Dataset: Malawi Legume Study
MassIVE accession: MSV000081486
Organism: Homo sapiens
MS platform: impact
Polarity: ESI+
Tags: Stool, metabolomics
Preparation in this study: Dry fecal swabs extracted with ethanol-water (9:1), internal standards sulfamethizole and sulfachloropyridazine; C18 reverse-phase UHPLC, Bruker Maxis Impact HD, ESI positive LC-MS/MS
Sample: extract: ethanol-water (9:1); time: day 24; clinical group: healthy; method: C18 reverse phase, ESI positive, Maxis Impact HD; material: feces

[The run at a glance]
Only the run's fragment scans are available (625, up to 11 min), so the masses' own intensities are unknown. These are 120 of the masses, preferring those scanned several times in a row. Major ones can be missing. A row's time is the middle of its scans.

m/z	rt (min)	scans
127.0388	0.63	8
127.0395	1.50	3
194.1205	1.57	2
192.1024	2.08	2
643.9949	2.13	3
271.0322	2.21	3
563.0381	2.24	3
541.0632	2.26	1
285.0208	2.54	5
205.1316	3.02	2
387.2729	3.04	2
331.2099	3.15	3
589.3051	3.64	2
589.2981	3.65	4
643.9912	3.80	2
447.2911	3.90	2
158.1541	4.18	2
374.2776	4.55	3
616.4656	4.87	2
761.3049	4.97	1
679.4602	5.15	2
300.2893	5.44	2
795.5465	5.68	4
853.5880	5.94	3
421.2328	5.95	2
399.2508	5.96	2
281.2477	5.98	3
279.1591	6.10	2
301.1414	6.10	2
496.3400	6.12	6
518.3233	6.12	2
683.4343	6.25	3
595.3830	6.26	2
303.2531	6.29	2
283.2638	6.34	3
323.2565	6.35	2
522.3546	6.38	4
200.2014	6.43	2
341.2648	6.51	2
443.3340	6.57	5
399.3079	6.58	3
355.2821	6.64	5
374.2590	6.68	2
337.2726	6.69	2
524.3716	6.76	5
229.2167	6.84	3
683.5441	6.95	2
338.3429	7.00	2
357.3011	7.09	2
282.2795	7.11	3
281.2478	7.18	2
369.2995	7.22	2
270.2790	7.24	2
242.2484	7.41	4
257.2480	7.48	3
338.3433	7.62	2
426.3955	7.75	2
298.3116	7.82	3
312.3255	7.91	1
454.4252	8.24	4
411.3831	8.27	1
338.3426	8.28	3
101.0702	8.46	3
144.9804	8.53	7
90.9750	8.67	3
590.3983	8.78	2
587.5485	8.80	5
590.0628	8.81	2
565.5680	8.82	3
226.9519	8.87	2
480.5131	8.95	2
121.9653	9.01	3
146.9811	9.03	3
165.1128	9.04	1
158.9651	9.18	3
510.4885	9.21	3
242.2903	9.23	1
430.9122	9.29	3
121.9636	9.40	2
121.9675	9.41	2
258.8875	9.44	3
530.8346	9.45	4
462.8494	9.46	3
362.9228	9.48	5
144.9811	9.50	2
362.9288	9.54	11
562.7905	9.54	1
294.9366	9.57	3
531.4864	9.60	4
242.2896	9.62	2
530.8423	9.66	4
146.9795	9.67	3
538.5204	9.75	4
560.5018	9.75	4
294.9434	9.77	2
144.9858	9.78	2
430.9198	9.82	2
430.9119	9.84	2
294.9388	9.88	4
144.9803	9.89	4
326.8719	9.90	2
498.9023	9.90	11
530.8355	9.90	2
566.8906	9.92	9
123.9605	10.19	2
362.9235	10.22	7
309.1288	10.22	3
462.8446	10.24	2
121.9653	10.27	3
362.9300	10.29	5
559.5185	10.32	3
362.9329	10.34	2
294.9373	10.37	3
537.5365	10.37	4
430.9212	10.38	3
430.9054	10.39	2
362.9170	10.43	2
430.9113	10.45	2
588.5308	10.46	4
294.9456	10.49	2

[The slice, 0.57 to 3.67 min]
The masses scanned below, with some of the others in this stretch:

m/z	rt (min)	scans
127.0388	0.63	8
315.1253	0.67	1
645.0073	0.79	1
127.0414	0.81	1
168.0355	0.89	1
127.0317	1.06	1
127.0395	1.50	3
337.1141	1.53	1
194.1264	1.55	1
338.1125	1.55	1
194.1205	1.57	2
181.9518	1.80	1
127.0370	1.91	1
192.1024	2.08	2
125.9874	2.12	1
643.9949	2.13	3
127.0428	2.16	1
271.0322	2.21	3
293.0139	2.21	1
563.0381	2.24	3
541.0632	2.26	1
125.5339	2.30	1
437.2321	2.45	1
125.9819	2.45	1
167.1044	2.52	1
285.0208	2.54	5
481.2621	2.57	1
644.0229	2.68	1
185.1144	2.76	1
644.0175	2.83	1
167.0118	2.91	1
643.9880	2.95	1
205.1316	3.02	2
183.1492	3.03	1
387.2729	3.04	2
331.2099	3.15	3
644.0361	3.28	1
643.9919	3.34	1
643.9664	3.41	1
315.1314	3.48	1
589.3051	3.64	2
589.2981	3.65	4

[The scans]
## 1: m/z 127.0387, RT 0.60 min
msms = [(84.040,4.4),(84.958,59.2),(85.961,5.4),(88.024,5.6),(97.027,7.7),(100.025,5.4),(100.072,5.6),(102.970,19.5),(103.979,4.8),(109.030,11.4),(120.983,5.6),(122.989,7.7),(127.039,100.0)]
Best ion formula, uncertain: C6H7O3+.

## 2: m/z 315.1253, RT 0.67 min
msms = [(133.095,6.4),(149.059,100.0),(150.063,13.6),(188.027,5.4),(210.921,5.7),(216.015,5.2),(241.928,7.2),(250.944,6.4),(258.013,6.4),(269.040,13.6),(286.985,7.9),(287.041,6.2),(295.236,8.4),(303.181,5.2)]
Ion C18H19O5+, likely [M+H]+ of C18H18O5; structure open. This scan alone may not settle the call.
Structure candidates for C18H18O5 [M+H]+, most likely first: Diethylene glycol dibenzoate, O=C(OCCOCCOC(=O)c1ccccc1)c1ccccc1: 36% | something else: 64%
Peak formulas, by exact mass: 149.059: C9H9O2+

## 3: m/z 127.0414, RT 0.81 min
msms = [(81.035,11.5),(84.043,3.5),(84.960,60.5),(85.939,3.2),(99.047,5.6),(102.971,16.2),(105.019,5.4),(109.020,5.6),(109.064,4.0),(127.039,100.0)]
Reads as inorganic or metal-containing ion.

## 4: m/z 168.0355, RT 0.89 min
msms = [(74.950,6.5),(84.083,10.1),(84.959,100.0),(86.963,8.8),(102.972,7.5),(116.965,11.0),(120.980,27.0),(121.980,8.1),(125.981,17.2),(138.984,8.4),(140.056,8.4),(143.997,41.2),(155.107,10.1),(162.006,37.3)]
Reads as inorganic or metal-containing ion.

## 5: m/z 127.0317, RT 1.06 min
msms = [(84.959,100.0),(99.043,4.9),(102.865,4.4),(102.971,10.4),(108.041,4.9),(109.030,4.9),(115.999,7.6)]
Reads as inorganic or metal-containing ion.

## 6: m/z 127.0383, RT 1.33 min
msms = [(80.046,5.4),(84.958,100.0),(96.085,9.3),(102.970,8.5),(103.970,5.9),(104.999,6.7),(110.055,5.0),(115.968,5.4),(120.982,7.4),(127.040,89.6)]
Reads as inorganic or metal-containing ion.

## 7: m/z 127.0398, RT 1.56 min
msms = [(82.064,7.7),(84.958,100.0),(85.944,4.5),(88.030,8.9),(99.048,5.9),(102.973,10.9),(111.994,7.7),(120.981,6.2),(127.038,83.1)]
Best ion formula, uncertain: C6H7O3+. This scan alone may not settle the call. Much of the strong signal is not assigned to this ion.

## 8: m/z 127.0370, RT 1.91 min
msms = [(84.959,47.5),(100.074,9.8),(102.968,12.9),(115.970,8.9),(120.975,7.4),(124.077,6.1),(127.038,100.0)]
Reads as inorganic or metal-containing ion.

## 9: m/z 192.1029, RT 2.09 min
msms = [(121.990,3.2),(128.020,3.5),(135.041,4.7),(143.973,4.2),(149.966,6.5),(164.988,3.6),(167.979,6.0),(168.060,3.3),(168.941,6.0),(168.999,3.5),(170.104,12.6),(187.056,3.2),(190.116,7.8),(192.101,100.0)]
Best ion formula, uncertain: C11H14NO2+. This scan alone may not settle the call.

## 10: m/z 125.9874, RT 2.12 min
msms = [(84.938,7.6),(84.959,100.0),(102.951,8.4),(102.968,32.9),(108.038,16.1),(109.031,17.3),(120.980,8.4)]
Reads as inorganic or metal-containing ion.

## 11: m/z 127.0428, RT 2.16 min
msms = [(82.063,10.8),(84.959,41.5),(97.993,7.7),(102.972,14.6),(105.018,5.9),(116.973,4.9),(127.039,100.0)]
Reads as inorganic or metal-containing ion.

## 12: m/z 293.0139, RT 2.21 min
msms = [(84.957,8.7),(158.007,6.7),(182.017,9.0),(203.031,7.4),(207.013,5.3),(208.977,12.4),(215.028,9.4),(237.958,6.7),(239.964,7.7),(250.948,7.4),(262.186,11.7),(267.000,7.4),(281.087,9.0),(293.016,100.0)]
Best ion formula, uncertain: C9H10N4NaO2S2+. This scan alone may not settle the call.

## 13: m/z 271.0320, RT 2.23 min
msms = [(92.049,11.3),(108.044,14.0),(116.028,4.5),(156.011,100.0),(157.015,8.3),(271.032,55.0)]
C9H10N4O2S2, seen as [M+H]+. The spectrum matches sulfamethizole, Cc1nnc(NS(=O)(=O)c2ccc(N)cc2)s1 (MSI level 2).
Peak formulas, by exact mass: 92.049: C6H6N+ | 108.044: C6H6NO+ | 116.028: C3H6N3S+ | 156.011: C6H6NO2S+ | 271.032: C9H11N4O2S2+ precursor

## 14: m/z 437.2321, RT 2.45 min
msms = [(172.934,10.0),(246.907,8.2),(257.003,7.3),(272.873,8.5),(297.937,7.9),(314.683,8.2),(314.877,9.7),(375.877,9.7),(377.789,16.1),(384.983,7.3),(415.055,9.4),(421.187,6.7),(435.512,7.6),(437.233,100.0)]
Best ion formula, uncertain: C18H38NaO10+. Another ion of the same compound would help confirm this.

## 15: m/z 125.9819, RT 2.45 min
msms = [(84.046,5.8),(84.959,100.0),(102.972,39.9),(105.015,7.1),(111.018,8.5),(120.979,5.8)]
No formula scored well. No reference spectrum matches.

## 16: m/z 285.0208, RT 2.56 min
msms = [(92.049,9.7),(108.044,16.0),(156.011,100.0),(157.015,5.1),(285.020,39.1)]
Likely Sulfachloropyridazine, Nc1ccc(S(=O)(=O)Nc2ccc(Cl)nn2)cc1 (C10H9ClN4O2S, [M+H]+).
Structure candidates for C10H9ClN4O2S [M+H]+, most likely first: Sulfachloropyridazine, Nc1ccc(S(=O)(=O)Nc2ccc(Cl)nn2)cc1: 87% | Sulfaclozine, Nc1ccc(S(=O)(=O)Nc2cncc(Cl)n2)cc1: 4% | something else: 9%
Peak formulas, by exact mass: 92.049: C6H6N+ | 108.044: C6H6NO+ | 156.011: C6H6NO2S+ | 285.020: C10H10ClN4O2S+ precursor

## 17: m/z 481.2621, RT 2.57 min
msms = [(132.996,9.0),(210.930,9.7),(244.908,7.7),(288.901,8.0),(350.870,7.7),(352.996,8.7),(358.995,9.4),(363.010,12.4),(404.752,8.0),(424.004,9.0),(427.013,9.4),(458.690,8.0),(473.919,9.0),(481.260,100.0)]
Best ion formula, uncertain: C20H42NaO11+. Another ion of the same compound would help confirm this.

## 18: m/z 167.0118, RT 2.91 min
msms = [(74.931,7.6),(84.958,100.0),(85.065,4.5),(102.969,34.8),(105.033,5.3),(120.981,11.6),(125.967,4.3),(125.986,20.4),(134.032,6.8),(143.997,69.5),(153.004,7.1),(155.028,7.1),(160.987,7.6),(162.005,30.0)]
Reads as inorganic or metal-containing ion.

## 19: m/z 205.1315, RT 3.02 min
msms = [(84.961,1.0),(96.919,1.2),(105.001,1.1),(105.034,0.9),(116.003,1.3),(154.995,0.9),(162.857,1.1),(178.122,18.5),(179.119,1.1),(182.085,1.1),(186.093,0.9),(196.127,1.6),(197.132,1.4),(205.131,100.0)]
Composition C10H18N2NaO+; not identified further. This scan alone may not settle the call.

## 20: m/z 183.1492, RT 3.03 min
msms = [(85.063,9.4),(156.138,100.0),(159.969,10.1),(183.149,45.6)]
Ion C10H19N2O+, likely [M+H]+ of C10H18N2O; structure open. This scan alone may not settle the call.
Peak formulas, by exact mass: 156.138: C9H18NO+ loss of HCN | 183.149: C10H19N2O+ precursor

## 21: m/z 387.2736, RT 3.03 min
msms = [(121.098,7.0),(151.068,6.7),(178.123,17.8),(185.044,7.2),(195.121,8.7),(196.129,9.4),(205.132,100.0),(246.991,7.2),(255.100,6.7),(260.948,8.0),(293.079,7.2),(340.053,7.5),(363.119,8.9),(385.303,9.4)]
Appears at about the same time as scan 20, and together they fit one molecule, C10H18N2O, as [M+H]+ there and [2M+Na]+ here. That would make the ion C20H36N4NaO2+.
Peak formulas, by exact mass: 178.123: C11H16NO+ | 195.121: C7H16N4NaO+

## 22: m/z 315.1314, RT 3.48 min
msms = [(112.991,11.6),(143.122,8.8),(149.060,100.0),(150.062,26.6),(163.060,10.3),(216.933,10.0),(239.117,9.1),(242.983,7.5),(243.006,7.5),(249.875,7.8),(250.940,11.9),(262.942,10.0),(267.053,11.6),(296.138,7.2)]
Ion C17H19N2O4+, likely [M+H]+ of C17H18N2O4; structure open. This scan alone may not settle the call.
Peak formulas, by exact mass: 149.060: C9H9O2+ | 239.117: C15H15N2O+ loss of C2H4O3

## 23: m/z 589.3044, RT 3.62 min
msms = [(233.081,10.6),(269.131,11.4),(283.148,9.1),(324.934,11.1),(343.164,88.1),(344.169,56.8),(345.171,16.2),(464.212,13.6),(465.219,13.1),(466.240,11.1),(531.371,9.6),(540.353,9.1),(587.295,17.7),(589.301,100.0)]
Likely C=CC1=C(C)C(CC2=NC(=Cc3[nH]c(CC4NC(=O)C(C)=C4CC)c(C)c3CCC(=O)O)C(CCC(=O)O)=C2C)NC1=O (C33H40N4O6, [M+H]+).
Structure candidates for C33H40N4O6 [M+H]+, most likely first: C=CC1=C(C)C(CC2=NC(=Cc3[nH]c(CC4NC(=O)C(C)=C4CC)c(C)c3CCC(=O)O)C(CCC(=O)O)=C2C)NC1=O: 70% | something else: 30%
Peak formulas, by exact mass: 269.131: C21H17+ | 283.148: C22H19+ | 465.219: C30H29N2O3+ | 466.240: C31H32NO3+

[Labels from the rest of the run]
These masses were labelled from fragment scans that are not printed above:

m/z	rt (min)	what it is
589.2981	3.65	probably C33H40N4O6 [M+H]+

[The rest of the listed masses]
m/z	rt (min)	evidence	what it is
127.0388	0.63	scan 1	tentatively C6H7O3+
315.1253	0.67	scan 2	probably C18H18O5 [M+H]+
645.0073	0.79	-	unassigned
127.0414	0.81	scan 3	probably an inorganic or metal-containing ion
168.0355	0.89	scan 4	probably an inorganic or metal-containing ion
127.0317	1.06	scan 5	probably an inorganic or metal-containing ion
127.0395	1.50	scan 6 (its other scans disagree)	probably an inorganic or metal-containing ion
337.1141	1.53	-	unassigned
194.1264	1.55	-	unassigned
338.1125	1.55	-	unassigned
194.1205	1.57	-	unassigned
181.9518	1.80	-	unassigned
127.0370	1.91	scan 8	probably an inorganic or metal-containing ion
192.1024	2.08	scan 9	tentatively C11H14NO2+
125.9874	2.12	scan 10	probably an inorganic or metal-containing ion
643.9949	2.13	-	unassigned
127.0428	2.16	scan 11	probably an inorganic or metal-containing ion
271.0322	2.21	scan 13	putatively sulfamethizole, C9H10N4O2S2 [M+H]+, often an added standard
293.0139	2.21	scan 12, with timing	probably [M+Na]+ of the molecule that gives 271.0322 (putatively sulfamethizole), often an added standard
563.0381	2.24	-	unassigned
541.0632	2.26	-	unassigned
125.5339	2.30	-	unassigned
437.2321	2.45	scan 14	tentatively C18H38NaO10+
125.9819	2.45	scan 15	unassigned
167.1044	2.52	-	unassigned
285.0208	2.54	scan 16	likely Sulfachloropyridazine, C10H9ClN4O2S [M+H]+, often an added standard
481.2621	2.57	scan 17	tentatively C20H42NaO11+
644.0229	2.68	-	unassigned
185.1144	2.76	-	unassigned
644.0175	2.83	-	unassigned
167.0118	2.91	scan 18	probably an inorganic or metal-containing ion
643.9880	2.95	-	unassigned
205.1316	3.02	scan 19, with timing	probably [M+Na]+ of the molecule that gives 183.1492 (C10H18N2O)
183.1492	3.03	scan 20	probably C10H18N2O [M+H]+
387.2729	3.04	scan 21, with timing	probably [2M+Na]+ of the molecule that gives 183.1492 (C10H18N2O)
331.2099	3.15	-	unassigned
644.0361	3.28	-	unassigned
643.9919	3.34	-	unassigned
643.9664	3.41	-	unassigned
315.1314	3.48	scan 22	probably C17H18N2O4 [M+H]+
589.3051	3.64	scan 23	likely C=CC1=C(C)C(CC2=NC(=Cc3[nH]c(CC4NC(=O)C(C)=C4CC)c(C)c3CCC(=O)O)C(CCC(=O)O)=C2C)NC1=O, C33H40N4O6 [M+H]+

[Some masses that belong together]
- At 2.21 min, 2 masses probably come from one molecule, putatively sulfamethizole (C9H10N4O2S2), often an added standard: 271.0322 [M+H]+ and 293.0139 [M+Na]+.
- At 3.03 min, 3 masses probably come from one molecule, C10H18N2O: 183.1492 [M+H]+, 205.1316 [M+Na]+ and 387.2729 [2M+Na]+.